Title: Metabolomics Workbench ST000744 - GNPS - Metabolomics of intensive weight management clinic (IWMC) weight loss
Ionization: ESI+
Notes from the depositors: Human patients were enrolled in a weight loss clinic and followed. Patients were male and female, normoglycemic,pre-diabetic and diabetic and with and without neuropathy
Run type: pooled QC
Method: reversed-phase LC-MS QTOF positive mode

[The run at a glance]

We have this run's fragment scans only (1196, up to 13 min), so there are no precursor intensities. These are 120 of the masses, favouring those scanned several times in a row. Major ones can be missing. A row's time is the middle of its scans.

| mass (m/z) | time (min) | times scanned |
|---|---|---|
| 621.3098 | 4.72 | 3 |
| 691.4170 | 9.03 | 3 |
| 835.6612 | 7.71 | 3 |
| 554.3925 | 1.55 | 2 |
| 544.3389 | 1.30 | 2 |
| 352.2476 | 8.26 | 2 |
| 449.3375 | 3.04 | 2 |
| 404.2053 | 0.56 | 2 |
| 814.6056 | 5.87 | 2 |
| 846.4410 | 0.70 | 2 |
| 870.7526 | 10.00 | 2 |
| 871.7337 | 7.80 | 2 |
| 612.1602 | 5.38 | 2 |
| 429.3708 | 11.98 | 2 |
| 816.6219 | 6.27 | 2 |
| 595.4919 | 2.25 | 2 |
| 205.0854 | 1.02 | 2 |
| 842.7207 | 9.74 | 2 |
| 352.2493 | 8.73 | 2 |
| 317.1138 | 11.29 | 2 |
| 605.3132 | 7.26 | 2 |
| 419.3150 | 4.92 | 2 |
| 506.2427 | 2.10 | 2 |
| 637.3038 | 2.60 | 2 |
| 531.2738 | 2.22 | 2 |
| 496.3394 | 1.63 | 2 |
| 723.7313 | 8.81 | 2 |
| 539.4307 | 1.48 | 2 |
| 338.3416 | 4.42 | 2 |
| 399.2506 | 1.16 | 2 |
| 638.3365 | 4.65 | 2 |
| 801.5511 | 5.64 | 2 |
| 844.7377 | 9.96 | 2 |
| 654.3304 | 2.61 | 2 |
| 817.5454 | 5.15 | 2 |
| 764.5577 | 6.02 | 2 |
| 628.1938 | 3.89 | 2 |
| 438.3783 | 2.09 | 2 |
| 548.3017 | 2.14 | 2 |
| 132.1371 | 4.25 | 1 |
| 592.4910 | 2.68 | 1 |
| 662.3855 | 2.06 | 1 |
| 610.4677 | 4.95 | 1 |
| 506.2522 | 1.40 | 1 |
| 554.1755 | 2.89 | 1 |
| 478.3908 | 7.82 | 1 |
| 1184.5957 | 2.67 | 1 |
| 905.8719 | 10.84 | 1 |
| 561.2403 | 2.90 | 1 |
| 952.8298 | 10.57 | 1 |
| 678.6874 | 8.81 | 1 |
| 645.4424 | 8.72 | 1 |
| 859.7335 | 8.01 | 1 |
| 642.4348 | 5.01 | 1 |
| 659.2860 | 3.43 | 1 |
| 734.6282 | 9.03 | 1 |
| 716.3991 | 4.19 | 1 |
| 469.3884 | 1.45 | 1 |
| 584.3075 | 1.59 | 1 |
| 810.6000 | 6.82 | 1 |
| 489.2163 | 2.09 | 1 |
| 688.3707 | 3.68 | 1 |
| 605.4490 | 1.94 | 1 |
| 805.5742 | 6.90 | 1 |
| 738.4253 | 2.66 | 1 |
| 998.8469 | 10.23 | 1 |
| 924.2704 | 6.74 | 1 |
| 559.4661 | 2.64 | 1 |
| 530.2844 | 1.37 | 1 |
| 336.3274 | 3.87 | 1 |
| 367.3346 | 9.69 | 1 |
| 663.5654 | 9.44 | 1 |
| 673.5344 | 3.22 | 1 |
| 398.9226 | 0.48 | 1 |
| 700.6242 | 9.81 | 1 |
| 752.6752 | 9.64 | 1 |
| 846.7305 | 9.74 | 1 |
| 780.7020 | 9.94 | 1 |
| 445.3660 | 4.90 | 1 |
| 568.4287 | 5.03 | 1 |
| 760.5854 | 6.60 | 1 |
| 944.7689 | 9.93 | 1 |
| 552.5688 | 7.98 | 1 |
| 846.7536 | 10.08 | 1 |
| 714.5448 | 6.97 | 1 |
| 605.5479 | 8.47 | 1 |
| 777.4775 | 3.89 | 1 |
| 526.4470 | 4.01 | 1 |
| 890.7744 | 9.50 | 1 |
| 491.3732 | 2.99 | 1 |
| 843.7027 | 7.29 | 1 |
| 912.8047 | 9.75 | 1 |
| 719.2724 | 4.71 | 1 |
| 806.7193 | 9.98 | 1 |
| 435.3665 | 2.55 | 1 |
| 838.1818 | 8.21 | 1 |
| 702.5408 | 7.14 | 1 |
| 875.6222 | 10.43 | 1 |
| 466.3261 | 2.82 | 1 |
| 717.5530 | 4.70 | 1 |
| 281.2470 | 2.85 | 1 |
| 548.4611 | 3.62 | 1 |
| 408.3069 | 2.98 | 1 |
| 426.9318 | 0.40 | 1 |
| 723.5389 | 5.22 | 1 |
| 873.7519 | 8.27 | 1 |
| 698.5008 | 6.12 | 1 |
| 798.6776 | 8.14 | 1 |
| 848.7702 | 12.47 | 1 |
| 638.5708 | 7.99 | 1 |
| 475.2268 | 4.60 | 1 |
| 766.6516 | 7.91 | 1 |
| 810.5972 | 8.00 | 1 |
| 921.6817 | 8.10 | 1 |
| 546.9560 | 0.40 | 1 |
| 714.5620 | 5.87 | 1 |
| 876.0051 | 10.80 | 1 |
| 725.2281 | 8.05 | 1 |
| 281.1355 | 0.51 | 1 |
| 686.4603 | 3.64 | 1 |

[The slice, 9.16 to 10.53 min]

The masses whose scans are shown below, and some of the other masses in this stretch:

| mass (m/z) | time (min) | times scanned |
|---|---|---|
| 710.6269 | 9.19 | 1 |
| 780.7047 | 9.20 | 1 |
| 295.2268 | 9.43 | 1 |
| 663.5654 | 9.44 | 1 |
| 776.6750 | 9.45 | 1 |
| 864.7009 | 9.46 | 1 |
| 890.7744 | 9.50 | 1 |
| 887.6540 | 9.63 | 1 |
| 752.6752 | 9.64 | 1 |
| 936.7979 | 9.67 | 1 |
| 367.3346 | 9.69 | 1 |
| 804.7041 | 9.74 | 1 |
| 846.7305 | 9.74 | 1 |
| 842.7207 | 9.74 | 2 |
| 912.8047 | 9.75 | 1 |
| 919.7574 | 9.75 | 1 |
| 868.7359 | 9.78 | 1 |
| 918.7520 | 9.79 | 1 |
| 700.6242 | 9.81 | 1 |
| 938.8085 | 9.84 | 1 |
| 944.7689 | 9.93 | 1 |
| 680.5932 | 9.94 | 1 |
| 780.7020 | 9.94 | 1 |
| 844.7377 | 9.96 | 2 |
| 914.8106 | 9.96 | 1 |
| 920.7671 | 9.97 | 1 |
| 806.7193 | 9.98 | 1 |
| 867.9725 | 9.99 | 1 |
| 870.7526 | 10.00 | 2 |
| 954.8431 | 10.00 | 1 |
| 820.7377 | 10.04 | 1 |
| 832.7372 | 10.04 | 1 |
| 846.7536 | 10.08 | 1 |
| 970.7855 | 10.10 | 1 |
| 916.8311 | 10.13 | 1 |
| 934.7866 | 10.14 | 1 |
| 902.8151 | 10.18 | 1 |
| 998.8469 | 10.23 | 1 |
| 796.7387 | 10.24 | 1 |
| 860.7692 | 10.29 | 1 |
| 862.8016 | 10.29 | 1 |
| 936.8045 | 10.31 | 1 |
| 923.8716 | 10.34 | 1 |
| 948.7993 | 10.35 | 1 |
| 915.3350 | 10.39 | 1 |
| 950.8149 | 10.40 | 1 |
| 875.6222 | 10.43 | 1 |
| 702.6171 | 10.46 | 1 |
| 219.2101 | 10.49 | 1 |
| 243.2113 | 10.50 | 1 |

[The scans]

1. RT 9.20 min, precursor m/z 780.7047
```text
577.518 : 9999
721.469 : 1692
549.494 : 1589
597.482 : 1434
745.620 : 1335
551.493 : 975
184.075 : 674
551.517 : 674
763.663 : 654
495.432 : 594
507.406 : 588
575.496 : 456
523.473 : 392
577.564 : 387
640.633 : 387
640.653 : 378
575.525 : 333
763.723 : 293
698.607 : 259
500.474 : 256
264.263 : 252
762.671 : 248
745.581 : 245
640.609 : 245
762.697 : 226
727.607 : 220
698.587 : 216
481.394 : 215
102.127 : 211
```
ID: Best ion formula, uncertain: C48H94NO6+.
Peak formulas, by exact mass: 577.518 C37H69O4+ | 184.075 C12H10NO+

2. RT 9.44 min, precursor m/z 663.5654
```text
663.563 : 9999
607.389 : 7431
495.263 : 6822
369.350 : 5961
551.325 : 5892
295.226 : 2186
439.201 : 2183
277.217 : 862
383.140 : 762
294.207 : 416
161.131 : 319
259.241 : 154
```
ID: Likely formula C45H74O3 ([M+H]+, ion C45H75O3+).

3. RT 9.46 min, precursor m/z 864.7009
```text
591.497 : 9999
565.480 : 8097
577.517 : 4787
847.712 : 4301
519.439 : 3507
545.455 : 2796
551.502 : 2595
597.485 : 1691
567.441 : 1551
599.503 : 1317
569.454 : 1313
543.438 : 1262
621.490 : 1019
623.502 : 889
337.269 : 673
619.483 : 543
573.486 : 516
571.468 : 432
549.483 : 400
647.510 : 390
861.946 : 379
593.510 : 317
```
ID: Best ion formula, uncertain: C55H94NO6+.
Peak formulas, by exact mass: 623.502 C41H67O4+ | 621.490 C41H65O4+ | 599.503 C39H67O4+ | 597.485 C39H65O4+ | 591.497 C37H67O5+ | 577.517 C37H69O4+ | 573.486 C37H65O4+ | 571.468 C37H63O4+ | 569.454 C37H61O4+ | 567.441 C37H59O4+ | 565.480 C35H65O5+ | 551.502 C35H67O4+ | 545.455 C35H61O4+ | 543.438 C35H59O4+ | 519.439 C33H59O4+

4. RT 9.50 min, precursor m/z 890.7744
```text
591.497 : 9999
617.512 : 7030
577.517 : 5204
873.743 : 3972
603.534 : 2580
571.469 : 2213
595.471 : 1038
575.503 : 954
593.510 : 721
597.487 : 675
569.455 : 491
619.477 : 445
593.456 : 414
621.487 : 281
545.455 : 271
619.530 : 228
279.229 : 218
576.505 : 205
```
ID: The ion is C55H104NO7+. Likely class: Glycerolipids.
Peak formulas, by exact mass: 617.512 C39H69O5+ | 603.534 C39H71O4+ | 593.510 C37H69O5+ | 591.497 C37H67O5+ | 577.517 C37H69O4+ | 575.503 C37H67O4+

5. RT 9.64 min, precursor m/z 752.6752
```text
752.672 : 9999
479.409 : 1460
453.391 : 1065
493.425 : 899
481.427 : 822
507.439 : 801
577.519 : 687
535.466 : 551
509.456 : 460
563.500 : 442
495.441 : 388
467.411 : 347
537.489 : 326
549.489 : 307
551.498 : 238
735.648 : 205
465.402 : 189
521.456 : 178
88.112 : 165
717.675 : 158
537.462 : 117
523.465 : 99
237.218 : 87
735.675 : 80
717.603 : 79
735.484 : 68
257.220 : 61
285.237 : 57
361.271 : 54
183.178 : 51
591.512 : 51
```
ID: The ion is C46H90NO6+. Likely class: Glycerolipids.
Peak formulas, by exact mass: 752.672 C46H90NO6+ precursor | 735.648 C46H87O6+ loss of NH3 | 577.519 C37H69O4+ | 563.500 C36H67O4+ | 549.489 C35H65O4+ | 537.489 C34H65O4+ | 521.456 C33H61O4+ | 509.456 C32H61O4+ | 507.439 C32H59O4+ | 495.441 C31H59O4+ | 493.425 C31H57O4+ | 481.427 C30H57O4+ | 479.409 C30H55O4+ | 467.411 C29H55O4+ | 453.391 C28H53O4+

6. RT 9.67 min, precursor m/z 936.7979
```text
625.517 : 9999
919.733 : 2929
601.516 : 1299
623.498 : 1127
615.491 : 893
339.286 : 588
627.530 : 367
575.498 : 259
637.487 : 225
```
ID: Lipid: TG 57:7 (C60H102O6, [M+NH4]+).
Peak formulas, by exact mass: 625.517 C41H69O4+ | 601.516 C39H69O4+

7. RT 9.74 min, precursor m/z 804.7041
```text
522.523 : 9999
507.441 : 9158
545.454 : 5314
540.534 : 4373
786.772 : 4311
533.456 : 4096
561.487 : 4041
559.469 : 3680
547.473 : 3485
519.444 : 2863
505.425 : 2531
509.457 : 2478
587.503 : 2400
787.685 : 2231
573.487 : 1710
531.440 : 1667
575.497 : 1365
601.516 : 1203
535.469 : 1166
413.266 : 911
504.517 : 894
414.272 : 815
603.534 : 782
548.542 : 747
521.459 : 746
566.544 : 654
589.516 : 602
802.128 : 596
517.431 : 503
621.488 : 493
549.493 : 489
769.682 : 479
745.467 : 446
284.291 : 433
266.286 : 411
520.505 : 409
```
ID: The ion is C50H94NO6+. Likely class: Glycerolipids.
Peak formulas, by exact mass: 787.685 C50H91O6+ loss of NH3 | 603.534 C39H71O4+ | 601.516 C39H69O4+ | 589.516 C38H69O4+ | 587.503 C38H67O4+ | 573.487 C37H65O4+ | 561.487 C36H65O4+ | 559.469 C36H63O4+ | 548.542 C36H70NO2+ | 547.473 C35H63O4+ | 545.454 C35H61O4+ | 540.534 C34H70NO3+ | 535.469 C34H63O4+ | 533.456 C34H61O4+ | 531.440 C34H59O4+ | 522.523 C34H68NO2+ | 521.459 C33H61O4+ | 519.444 C33H59O4+ | 509.457 C32H61O4+ | 507.441 C32H59O4+ | 505.425 C32H57O4+ | 504.517 C34H66NO+ | 413.266 C26H37O4+

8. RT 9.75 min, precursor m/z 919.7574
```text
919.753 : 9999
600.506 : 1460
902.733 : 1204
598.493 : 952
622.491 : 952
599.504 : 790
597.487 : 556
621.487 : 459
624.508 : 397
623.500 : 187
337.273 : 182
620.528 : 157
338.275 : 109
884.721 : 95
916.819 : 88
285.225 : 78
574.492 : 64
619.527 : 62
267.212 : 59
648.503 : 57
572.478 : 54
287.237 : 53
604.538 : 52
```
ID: The ion is C59H100NO6+. Likely class: Glycerolipids. What was isolated is the M+1 isotope of that ion.

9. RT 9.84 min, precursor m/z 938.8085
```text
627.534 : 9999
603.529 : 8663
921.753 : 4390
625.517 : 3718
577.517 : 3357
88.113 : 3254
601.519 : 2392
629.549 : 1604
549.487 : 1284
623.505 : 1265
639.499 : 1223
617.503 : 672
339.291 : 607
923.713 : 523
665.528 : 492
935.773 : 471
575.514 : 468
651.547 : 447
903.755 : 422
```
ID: The ion is C60H108NO6+. Likely class: Glycerolipids.
Peak formulas, by exact mass: 639.499 C41H67O5+ | 629.549 C41H73O4+ | 627.534 C41H71O4+ | 625.517 C41H69O4+ | 623.505 C41H67O4+ | 601.519 C39H69O4+ | 577.517 C37H69O4+ | 549.487 C35H65O4+ | 339.291 C21H39O3+

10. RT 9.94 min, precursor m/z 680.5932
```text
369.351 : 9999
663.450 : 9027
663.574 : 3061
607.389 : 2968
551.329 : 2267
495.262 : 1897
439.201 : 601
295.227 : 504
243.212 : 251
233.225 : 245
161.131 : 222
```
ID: [M+NH4]+ of C45H74O3; a weak lead is CCCc1oc(CCCCCCCCC(=O)OC2CCC3(C)C(=CCC4C3CCC3(C)C(C(C)CCCC(C)C)CCC43)C2)c(C)c1C or something close to it.

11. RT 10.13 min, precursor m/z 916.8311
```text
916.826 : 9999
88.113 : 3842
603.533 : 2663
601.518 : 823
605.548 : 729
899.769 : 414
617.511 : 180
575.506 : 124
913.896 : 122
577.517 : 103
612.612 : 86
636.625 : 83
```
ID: The ion is C58H110NO6+. Likely class: Glycerolipids.
Peak formulas, by exact mass: 916.826 C58H110NO6+ precursor | 617.511 C39H69O5+ | 605.548 C39H73O4+ | 603.533 C39H71O4+ | 601.518 C39H69O4+

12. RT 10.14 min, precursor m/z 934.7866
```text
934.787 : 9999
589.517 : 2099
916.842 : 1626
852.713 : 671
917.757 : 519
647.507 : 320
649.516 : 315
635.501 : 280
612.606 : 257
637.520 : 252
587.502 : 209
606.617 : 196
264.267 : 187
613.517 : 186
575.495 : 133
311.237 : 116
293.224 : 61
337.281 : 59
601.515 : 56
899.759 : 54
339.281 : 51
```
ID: The ion is C60H104NO6+. Likely class: Glycerolipids.
Peak formulas, by exact mass: 934.787 C60H104NO6+ precursor | 917.757 C60H101O6+ loss of NH3 | 852.713 C54H94NO6+ loss of C6H10 | 649.516 C43H69O4+ | 647.507 C43H67O4+ | 637.520 C42H69O4+ | 635.501 C42H67O4+ | 613.517 C40H69O4+ | 612.606 C42H78NO+ | 606.617 C40H80NO2+ | 589.517 C38H69O4+ | 587.502 C38H67O4+ | 311.237 C22H31O+ | 264.267 C18H34N+

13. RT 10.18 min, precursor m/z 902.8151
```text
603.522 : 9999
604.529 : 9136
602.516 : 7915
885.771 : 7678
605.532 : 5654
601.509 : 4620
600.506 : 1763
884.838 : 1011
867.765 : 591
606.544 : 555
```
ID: Best ion formula, uncertain: C57H108NO6+. The call may need more than this one scan.
Peak formulas, by exact mass: 606.544 C38H72NO4+ | 604.529 C38H70NO4+ | 603.522 C38H69NO4+• | 602.516 C38H68NO4+ | 601.509 C38H67NO4+•

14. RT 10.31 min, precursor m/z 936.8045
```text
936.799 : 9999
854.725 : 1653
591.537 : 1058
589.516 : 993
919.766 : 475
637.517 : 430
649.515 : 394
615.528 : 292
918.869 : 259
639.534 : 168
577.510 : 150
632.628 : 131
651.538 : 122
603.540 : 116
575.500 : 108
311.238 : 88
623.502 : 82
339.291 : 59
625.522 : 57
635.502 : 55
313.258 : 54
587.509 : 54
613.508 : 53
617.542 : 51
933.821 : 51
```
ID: The ion is C60H106NO6+. Likely class: Glycerolipids.
Peak formulas, by exact mass: 936.799 C60H106NO6+ precursor | 854.725 C54H96NO6+ loss of C6H10 | 651.538 C43H71O4+ | 649.515 C43H69O4+ | 639.534 C42H71O4+ | 637.517 C42H69O4+ | 623.502 C41H67O4+ | 591.537 C38H71O4+ | 589.516 C38H69O4+ | 575.500 C37H67O4+ | 311.238 C22H31O+

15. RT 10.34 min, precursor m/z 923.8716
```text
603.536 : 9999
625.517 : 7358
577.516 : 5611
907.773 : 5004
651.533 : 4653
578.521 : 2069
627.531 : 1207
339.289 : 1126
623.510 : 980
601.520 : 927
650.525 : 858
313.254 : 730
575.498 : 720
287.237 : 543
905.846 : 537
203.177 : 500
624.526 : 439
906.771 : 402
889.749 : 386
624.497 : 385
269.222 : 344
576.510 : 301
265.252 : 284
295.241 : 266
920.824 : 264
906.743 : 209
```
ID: Best ion formula, uncertain: C57H115N2O6+. This ion alone may not settle the call.

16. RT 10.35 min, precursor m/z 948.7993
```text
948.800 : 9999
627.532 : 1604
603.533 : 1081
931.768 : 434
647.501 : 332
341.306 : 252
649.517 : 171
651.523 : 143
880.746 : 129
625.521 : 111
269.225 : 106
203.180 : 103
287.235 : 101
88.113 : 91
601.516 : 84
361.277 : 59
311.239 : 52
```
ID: The ion is C61H106NO6+. Likely class: Glycerolipids.
Peak formulas, by exact mass: 948.800 C61H106NO6+ precursor | 649.517 C43H69O4+ | 647.501 C43H67O4+ | 627.532 C41H71O4+ | 625.521 C41H69O4+ | 603.533 C39H71O4+ | 601.516 C39H69O4+ | 341.306 C21H41O3+ | 269.225 C20H29+ | 203.180 C15H23+

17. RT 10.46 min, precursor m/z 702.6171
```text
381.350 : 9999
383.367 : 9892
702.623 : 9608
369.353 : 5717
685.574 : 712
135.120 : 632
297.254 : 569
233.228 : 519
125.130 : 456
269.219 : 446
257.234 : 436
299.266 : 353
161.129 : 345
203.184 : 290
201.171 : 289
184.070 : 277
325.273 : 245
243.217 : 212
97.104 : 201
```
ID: cholesteryl ester; CE 21:5; C48H76O2; [M+NH4]+.
Peak formulas, by exact mass: 702.623 C48H80NO2+ precursor | 383.367 C28H47+ | 381.350 C28H45+ | 369.353 C27H45+

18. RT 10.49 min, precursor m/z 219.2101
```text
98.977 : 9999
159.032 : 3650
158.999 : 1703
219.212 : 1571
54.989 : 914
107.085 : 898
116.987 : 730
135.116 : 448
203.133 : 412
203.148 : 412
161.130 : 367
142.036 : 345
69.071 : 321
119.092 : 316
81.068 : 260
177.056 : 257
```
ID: Best ion formula, uncertain: C16H27+. This scan alone may not settle the call. Much of the strong signal is not assigned to this ion.

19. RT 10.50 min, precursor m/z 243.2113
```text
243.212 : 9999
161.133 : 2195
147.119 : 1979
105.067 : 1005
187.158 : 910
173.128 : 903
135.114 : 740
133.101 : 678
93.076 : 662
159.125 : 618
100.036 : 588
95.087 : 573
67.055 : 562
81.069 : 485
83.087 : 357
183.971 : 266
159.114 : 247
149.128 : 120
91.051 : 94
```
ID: Best ion formula, uncertain: C18H27+. This scan alone may not settle the call.

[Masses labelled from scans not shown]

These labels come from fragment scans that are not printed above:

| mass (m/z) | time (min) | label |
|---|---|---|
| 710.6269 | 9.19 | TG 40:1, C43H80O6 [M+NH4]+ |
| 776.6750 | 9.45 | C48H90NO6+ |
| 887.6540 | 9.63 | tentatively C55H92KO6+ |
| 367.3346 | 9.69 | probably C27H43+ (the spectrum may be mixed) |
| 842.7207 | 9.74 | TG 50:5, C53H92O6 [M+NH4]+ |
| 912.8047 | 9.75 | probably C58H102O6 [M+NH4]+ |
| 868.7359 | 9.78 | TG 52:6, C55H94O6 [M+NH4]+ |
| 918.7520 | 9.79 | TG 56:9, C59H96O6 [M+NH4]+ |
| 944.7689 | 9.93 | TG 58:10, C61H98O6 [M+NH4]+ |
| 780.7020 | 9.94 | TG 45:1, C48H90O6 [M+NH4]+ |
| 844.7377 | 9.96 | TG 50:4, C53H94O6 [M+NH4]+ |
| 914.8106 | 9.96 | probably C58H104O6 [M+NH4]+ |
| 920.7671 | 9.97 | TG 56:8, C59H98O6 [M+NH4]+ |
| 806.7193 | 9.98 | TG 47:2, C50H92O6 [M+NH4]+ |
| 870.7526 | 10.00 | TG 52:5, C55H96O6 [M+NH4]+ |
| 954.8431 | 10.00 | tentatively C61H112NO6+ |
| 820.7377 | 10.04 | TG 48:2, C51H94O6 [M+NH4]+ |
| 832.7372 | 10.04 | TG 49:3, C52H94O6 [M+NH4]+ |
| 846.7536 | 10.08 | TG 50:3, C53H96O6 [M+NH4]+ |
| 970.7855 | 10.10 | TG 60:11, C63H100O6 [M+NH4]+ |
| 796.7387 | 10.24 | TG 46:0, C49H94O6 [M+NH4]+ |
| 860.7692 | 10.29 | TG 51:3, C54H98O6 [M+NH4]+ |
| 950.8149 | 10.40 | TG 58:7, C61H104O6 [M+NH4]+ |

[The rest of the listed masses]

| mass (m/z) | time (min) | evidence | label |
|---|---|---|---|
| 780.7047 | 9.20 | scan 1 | tentatively C48H94NO6+ |
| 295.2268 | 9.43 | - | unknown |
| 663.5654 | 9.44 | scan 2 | probably C45H74O3 [M+H]+ |
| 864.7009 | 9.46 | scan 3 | tentatively C55H94NO6+ |
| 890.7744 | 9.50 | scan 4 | C55H104NO7+ |
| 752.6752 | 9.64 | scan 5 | C46H90NO6+ |
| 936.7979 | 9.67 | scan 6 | TG 57:7, C60H102O6 [M+NH4]+ |
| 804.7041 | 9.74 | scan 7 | C50H94NO6+ |
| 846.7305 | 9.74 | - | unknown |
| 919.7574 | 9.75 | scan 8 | perhaps an isotope peak of C59H100NO6+ |
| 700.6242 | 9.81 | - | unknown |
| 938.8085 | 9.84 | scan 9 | C60H108NO6+ |
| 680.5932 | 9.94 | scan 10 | tentatively CCCc1oc(CCCCCCCCC(=O)OC2CCC3(C)C(=CCC4C3CCC3(C)C(C(C)CCCC(C)C)CCC43)C2)c(C)c1C or an isomer, C45H74O3 [M+NH4]+ |
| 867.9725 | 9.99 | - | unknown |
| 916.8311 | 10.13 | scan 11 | C58H110NO6+ |
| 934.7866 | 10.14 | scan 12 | C60H104NO6+ |
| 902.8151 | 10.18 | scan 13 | tentatively C57H108NO6+ |
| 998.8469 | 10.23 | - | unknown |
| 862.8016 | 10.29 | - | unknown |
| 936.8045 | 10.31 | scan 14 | C60H106NO6+ |
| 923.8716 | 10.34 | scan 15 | tentatively C57H115N2O6+ |
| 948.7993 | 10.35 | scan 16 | C61H106NO6+ |
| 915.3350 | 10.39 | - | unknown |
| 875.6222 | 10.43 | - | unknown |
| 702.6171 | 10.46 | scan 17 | CE 21:5, C48H76O2 [M+NH4]+ |
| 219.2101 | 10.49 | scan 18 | tentatively C16H27+ (the spectrum may be mixed) |
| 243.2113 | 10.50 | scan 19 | tentatively C18H27+ |